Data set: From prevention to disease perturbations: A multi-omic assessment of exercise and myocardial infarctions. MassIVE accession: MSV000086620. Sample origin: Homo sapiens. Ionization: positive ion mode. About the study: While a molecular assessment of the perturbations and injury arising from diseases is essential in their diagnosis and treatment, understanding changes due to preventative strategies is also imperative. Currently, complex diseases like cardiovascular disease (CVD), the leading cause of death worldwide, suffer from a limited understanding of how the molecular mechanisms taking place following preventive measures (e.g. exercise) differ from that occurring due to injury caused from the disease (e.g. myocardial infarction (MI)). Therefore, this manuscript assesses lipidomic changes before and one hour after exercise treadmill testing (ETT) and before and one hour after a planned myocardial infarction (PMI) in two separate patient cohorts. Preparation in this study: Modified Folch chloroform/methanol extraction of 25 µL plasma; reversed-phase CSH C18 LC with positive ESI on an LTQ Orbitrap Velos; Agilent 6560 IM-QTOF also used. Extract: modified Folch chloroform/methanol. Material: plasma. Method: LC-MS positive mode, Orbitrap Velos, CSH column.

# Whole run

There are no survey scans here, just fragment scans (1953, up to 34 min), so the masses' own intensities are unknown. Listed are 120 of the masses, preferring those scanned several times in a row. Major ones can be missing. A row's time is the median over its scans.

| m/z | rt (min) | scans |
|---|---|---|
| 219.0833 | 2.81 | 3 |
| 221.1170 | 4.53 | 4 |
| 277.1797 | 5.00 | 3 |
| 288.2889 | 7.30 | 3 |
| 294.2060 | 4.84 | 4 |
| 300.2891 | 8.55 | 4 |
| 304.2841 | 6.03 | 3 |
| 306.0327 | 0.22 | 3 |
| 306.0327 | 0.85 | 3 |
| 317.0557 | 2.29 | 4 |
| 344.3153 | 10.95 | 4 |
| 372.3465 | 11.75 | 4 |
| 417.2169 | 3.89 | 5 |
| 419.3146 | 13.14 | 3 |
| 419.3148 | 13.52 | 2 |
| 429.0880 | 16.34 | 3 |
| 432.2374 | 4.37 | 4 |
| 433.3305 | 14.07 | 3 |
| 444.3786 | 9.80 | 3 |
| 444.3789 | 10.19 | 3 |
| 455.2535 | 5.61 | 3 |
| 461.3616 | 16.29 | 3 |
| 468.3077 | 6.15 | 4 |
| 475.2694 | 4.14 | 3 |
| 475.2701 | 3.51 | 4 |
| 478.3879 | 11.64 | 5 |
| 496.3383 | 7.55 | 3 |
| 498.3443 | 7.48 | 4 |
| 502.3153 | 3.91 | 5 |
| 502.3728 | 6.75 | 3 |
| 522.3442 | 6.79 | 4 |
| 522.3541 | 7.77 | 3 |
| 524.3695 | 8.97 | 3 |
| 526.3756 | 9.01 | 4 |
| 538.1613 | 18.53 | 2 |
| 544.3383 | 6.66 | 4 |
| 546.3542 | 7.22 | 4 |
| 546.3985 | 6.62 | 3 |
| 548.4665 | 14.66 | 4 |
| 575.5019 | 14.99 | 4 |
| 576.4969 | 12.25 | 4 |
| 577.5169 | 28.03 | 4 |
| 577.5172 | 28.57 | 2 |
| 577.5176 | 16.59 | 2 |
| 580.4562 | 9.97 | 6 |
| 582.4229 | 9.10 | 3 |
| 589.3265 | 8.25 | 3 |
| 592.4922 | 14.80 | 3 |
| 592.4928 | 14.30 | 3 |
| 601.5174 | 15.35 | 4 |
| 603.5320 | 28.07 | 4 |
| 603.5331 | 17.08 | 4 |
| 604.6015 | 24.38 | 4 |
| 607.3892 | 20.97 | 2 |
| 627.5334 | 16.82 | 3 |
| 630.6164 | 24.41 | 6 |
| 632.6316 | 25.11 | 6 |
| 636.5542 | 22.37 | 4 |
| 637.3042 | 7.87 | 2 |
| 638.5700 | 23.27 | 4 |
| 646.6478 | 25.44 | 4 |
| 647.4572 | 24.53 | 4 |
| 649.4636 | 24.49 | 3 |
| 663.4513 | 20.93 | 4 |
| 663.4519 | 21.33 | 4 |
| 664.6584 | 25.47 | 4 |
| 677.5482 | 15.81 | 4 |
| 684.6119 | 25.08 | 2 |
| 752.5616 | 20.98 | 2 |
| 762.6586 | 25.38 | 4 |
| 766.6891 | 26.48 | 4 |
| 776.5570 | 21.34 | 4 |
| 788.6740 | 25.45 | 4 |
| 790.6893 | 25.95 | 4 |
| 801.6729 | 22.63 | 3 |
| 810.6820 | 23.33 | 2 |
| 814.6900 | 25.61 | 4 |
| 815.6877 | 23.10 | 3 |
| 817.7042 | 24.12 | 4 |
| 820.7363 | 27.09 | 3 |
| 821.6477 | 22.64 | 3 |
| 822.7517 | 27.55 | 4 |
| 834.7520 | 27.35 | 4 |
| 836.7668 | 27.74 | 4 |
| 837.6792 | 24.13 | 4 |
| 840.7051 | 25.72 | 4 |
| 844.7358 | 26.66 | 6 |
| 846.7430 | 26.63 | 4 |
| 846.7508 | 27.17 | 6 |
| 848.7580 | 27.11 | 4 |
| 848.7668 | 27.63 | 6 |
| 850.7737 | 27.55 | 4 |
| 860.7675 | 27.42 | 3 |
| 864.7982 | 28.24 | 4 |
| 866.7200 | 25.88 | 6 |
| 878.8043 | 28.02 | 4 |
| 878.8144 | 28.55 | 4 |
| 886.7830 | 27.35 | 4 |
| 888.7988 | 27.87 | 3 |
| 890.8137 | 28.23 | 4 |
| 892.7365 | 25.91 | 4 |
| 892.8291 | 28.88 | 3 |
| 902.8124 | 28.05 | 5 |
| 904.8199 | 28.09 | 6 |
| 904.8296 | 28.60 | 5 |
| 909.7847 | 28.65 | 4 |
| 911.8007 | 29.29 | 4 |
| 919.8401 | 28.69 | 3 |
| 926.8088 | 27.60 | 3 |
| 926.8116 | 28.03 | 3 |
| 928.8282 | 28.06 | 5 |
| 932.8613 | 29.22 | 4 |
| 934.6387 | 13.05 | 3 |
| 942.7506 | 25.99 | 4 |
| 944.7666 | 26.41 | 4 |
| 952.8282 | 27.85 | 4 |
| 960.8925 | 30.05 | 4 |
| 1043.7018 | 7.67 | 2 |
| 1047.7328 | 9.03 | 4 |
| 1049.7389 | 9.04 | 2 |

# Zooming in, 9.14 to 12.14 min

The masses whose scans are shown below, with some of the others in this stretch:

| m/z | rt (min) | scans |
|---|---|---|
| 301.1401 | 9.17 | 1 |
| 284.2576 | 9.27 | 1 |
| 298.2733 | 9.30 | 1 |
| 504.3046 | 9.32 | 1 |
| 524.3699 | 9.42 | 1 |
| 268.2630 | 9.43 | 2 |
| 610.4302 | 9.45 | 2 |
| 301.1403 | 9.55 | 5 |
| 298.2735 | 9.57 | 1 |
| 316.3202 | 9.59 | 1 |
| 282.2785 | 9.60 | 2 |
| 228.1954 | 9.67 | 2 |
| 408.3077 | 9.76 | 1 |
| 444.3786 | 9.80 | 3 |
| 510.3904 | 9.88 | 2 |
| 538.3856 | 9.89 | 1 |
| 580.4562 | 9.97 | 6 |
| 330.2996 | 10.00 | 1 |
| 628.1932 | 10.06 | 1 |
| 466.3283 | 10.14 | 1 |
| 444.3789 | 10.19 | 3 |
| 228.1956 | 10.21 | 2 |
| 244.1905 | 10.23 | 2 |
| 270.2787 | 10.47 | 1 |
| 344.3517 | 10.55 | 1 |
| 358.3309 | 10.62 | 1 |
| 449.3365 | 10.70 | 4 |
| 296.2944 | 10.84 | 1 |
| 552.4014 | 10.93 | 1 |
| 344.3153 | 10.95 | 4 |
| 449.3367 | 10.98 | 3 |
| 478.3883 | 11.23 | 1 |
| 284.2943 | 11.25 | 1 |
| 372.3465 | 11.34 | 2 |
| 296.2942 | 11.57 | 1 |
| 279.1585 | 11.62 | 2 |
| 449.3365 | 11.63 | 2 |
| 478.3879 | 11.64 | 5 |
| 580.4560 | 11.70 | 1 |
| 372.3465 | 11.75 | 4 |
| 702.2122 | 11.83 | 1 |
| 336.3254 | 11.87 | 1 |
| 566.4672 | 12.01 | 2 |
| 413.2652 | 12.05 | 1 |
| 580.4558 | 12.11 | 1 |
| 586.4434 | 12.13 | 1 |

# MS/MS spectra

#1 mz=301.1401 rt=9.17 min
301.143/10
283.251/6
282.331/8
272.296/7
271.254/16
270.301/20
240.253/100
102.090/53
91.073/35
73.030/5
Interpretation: Best ion formula, uncertain: C16H22NaO4+. A better scan would help confirm this. Much of the strong signal is not assigned to this ion.

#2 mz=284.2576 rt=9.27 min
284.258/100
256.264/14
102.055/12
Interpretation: The ion is C17H34NO2+.
Peak assignments: 102.055: C4H8NO2+ | 256.264: C16H34NO+ (loss of CO) | 284.258: C17H34NO2+ (precursor)

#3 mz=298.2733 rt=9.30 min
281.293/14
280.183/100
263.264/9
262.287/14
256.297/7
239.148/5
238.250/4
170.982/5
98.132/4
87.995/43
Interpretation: Best ion formula, uncertain: C18H36NO2+. Much of the strong signal is not assigned to this ion.

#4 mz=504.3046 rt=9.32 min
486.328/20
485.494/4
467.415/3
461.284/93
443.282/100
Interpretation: Best ion formula, uncertain: C23H48NNaO7P+. A better scan would help confirm this.

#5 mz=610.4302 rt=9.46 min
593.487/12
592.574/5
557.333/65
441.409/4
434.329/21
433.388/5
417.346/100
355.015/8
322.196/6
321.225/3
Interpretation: Best ion formula, uncertain: C34H60NO8+. Likely class: Prenol lipids. A better scan would help confirm this.
Peak assignments: 433.388: C25H53O5+ | 441.409: C31H53O+

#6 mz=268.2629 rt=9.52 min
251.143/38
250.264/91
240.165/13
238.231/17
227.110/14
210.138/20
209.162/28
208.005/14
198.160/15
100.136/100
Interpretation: Best ion formula, uncertain: C17H34NO+. Much of the strong signal is not assigned to this ion.

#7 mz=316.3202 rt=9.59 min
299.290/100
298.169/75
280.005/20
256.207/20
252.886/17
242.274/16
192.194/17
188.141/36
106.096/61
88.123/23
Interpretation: Best ion formula, uncertain: C19H42NO2+.

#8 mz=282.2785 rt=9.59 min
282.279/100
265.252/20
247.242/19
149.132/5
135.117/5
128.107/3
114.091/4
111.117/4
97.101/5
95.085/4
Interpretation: Tentatively the lipid FA 18:1 amide (C18H35NO, [M+H]+).
Peak assignments: 95.085: C7H11+ | 97.101: C7H13+ | 111.117: C8H15+ | 114.091: C6H12NO+ | 128.107: C7H14NO+ | 135.117: C10H15+ | 149.132: C11H17+ | 247.242: C18H31+ (loss of H2O + NH3) | 265.252: C18H33O+ (loss of NH3) | 282.279: C18H36NO+ (precursor)

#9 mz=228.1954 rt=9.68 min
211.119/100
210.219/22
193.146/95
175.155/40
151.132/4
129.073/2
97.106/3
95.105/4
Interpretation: Best ion formula, uncertain: C13H26NO2+. A better scan would help confirm this.

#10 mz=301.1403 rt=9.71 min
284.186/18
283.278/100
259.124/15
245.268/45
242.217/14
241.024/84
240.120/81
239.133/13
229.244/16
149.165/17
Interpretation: The ion is C16H22NaO4+. This ion alone may not settle the call.

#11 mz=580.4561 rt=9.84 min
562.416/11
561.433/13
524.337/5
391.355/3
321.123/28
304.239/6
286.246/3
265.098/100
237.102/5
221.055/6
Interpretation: Best ion formula, uncertain: C34H62NO6+. A better scan would help confirm this. Much of the strong signal is not assigned to this ion.

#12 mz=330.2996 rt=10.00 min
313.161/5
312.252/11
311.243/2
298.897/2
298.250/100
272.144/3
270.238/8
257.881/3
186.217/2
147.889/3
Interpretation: Best ion formula, uncertain: C19H40NO3+.

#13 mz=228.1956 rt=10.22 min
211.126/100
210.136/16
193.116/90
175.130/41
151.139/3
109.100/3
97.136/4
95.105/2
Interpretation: Best ion formula, uncertain: C13H26NO2+. A better scan would help confirm this. Much of the strong signal is not assigned to this ion.

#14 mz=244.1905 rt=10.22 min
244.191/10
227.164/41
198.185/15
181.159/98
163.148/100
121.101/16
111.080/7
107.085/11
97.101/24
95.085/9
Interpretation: The ion is C13H26NO3+.
Peak assignments: 95.085: C7H11+ | 97.101: C7H13+ | 107.085: C8H11+ | 111.080: C7H11O+ | 121.101: C9H13+ | 163.148: C12H19+ | 181.159: C12H21O+ (loss of CH5NO2) | 198.185: C12H24NO+ (loss of CH2O2) | 227.164: C13H23O3+ (loss of NH3) | 244.191: C13H26NO3+ (precursor)

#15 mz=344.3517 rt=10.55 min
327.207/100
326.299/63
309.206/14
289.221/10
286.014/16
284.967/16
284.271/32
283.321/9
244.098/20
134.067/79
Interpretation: Best ion formula, uncertain: C21H46NO2+. A better scan would help confirm this.

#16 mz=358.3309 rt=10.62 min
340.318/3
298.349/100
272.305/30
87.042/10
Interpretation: Best ion formula, uncertain: C21H44NO3+.

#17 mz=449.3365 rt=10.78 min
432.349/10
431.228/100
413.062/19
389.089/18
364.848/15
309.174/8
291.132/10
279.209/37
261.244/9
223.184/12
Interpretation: Best ion formula, uncertain: C26H45N2O4+. A better scan would help confirm this. Much of the strong signal is not assigned to this ion.

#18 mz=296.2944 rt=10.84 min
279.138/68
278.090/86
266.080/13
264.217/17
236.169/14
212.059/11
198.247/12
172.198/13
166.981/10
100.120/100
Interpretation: Best ion formula, uncertain: C19H38NO+. A better scan would help confirm this.

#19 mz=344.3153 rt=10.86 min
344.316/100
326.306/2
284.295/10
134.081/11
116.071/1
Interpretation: The ion is C20H42NO3+.
Peak assignments: 116.071: C5H10NO2+ | 134.081: C5H12NO3+ | 284.295: C18H38NO+ (loss of C2H4O2) | 326.306: C20H40NO2+ (loss of H2O) | 344.316: C20H42NO3+ (precursor)

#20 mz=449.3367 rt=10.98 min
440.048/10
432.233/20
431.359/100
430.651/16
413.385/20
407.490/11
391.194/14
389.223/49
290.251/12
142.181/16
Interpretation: Best ion formula, uncertain: C26H45N2O4+. A better scan would help confirm this. Much of the strong signal is not assigned to this ion.

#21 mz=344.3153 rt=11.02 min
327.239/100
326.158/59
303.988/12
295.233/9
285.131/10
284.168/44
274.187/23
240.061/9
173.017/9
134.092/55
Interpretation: Best ion formula, uncertain: C20H42NO3+. Much of the strong signal is not assigned to this ion.

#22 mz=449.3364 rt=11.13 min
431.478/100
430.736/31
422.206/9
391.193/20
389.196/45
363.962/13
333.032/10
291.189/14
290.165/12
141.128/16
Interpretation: Best ion formula, uncertain: C26H45N2O4+. A better scan would help confirm this. Much of the strong signal is not assigned to this ion.

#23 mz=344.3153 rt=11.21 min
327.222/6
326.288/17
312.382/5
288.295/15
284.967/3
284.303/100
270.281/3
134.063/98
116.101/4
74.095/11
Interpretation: Best ion formula, uncertain: C20H42NO3+.

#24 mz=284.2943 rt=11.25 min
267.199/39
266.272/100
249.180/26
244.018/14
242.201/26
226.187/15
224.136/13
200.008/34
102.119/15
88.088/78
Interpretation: Best ion formula, uncertain: C18H38NO+. Much of the strong signal is not assigned to this ion.

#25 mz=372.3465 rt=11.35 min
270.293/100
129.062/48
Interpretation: Best ion formula, uncertain: C22H46NO3+. A better scan would help confirm this.

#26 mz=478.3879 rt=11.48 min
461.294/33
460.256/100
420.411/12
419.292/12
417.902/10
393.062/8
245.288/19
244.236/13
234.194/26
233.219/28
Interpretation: Best ion formula, uncertain: C29H52NO4+. A better scan would help confirm this. Much of the strong signal is not assigned to this ion.

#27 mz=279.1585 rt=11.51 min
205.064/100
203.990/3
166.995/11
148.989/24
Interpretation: Best ion formula, uncertain: C16H23O4+. A better scan would help confirm this. Much of the strong signal is not assigned to this ion.

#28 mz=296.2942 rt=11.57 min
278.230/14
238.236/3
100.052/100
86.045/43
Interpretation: Best ion formula, uncertain: C19H38NO+. A better scan would help confirm this.

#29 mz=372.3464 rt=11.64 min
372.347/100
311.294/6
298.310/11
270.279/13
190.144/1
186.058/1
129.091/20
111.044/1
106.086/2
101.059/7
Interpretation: Best ion formula, uncertain: C22H46NO3+. A better scan would help confirm this.
Peak assignments: 101.059: C5H9O2+ | 106.086: C4H12NO2+ | 129.091: C7H13O2+ | 190.144: C9H20NO3+ | 270.279: C17H36NO+ | 298.310: C19H40NO+ (loss of C3H6O2) | 311.294: C20H39O2+ (loss of C2H7NO) | 372.347: C22H46NO3+ (precursor)

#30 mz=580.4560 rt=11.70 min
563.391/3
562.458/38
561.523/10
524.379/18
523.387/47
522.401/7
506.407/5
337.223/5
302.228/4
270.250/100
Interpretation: Best ion formula, uncertain: C34H62NO6+. A better scan would help confirm this. Much of the strong signal is not assigned to this ion.

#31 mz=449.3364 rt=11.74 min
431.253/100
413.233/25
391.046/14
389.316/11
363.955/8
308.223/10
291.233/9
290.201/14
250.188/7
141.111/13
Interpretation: Best ion formula, uncertain: C26H45N2O4+. A better scan would help confirm this. Much of the strong signal is not assigned to this ion.

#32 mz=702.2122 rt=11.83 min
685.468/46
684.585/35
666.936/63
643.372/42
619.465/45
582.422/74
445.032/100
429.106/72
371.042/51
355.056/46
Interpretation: Reads as siloxane background ion. A better scan would help confirm this.

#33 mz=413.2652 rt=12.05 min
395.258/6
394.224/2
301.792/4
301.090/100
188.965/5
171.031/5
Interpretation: The ion is C24H38NaO4+. This ion alone may not settle the call. Much of the strong signal is not assigned to this ion.

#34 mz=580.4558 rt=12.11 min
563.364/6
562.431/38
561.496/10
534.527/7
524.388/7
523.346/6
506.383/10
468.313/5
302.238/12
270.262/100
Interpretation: Best ion formula, uncertain: C34H62NO6+. A better scan would help confirm this. Much of the strong signal is not assigned to this ion.

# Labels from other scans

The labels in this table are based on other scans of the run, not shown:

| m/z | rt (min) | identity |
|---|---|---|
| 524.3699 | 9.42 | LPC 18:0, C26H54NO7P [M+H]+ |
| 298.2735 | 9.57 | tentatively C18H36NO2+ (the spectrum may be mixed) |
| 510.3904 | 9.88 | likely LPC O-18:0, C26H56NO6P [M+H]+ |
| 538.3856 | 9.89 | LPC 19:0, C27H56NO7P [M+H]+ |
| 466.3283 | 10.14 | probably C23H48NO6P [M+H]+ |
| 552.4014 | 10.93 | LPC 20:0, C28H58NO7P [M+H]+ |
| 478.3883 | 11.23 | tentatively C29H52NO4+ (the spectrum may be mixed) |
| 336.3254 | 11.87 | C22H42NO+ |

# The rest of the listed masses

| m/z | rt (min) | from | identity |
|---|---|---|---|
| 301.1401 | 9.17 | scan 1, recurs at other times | tentatively C16H22NaO4+ (the spectrum may be mixed) (perhaps background, or a peak's tail) |
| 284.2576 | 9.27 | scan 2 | C17H34NO2+ |
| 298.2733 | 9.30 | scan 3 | tentatively C18H36NO2+ (the spectrum may be mixed) |
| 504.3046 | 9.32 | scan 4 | tentatively C23H48NNaO7P+ |
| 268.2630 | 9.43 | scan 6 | tentatively C17H34NO+ (the spectrum may be mixed) |
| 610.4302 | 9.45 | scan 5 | tentatively C34H60NO8+ |
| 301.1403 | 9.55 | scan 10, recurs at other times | probably C16H22NaO4+ (perhaps background, or a peak's tail) |
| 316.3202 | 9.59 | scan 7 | tentatively C19H42NO2+ |
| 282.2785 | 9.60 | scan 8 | tentatively FA 18:1 amide, C18H35NO [M+H]+, usually a lab contaminant |
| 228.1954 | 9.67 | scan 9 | tentatively C13H26NO2+ |
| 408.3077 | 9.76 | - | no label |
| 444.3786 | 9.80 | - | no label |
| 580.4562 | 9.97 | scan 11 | tentatively C34H62NO6+ (the spectrum may be mixed) |
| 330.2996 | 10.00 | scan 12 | tentatively C19H40NO3+ |
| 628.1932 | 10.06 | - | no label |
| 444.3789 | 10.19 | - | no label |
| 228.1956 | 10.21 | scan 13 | tentatively C13H26NO2+ (the spectrum may be mixed) |
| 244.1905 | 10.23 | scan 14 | C13H26NO3+ |
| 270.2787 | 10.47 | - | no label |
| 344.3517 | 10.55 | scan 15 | tentatively C21H46NO2+ |
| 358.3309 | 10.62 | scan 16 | tentatively C21H44NO3+ |
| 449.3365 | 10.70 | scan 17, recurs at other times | tentatively C26H45N2O4+ (the spectrum may be mixed) (perhaps background, or a peak's tail) |
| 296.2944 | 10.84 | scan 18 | tentatively C19H38NO+ |
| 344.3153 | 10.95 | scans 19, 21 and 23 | C20H42NO3+ |
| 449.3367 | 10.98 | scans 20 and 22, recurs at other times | tentatively C26H45N2O4+ (the spectrum may be mixed) (perhaps background, or a peak's tail) |
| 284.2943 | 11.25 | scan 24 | tentatively C18H38NO+ (the spectrum may be mixed) |
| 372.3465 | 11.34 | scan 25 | tentatively C22H46NO3+ |
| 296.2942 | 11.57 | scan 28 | tentatively C19H38NO+ |
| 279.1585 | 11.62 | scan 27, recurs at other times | tentatively C16H23O4+ (the spectrum may be mixed) (perhaps background, or a peak's tail) |
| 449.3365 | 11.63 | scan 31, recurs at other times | tentatively C26H45N2O4+ (the spectrum may be mixed) (perhaps background, or a peak's tail) |
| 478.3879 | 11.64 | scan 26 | tentatively C29H52NO4+ (the spectrum may be mixed) |
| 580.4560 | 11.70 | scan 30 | tentatively C34H62NO6+ (the spectrum may be mixed) |
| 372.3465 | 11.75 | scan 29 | tentatively C22H46NO3+ |
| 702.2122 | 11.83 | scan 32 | probably a siloxane background ion |
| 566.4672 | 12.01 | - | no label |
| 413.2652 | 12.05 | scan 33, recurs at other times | probably C24H38NaO4+ (the spectrum may be mixed) (perhaps background, or a peak's tail) |
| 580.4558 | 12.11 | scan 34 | tentatively C34H62NO6+ (the spectrum may be mixed) |
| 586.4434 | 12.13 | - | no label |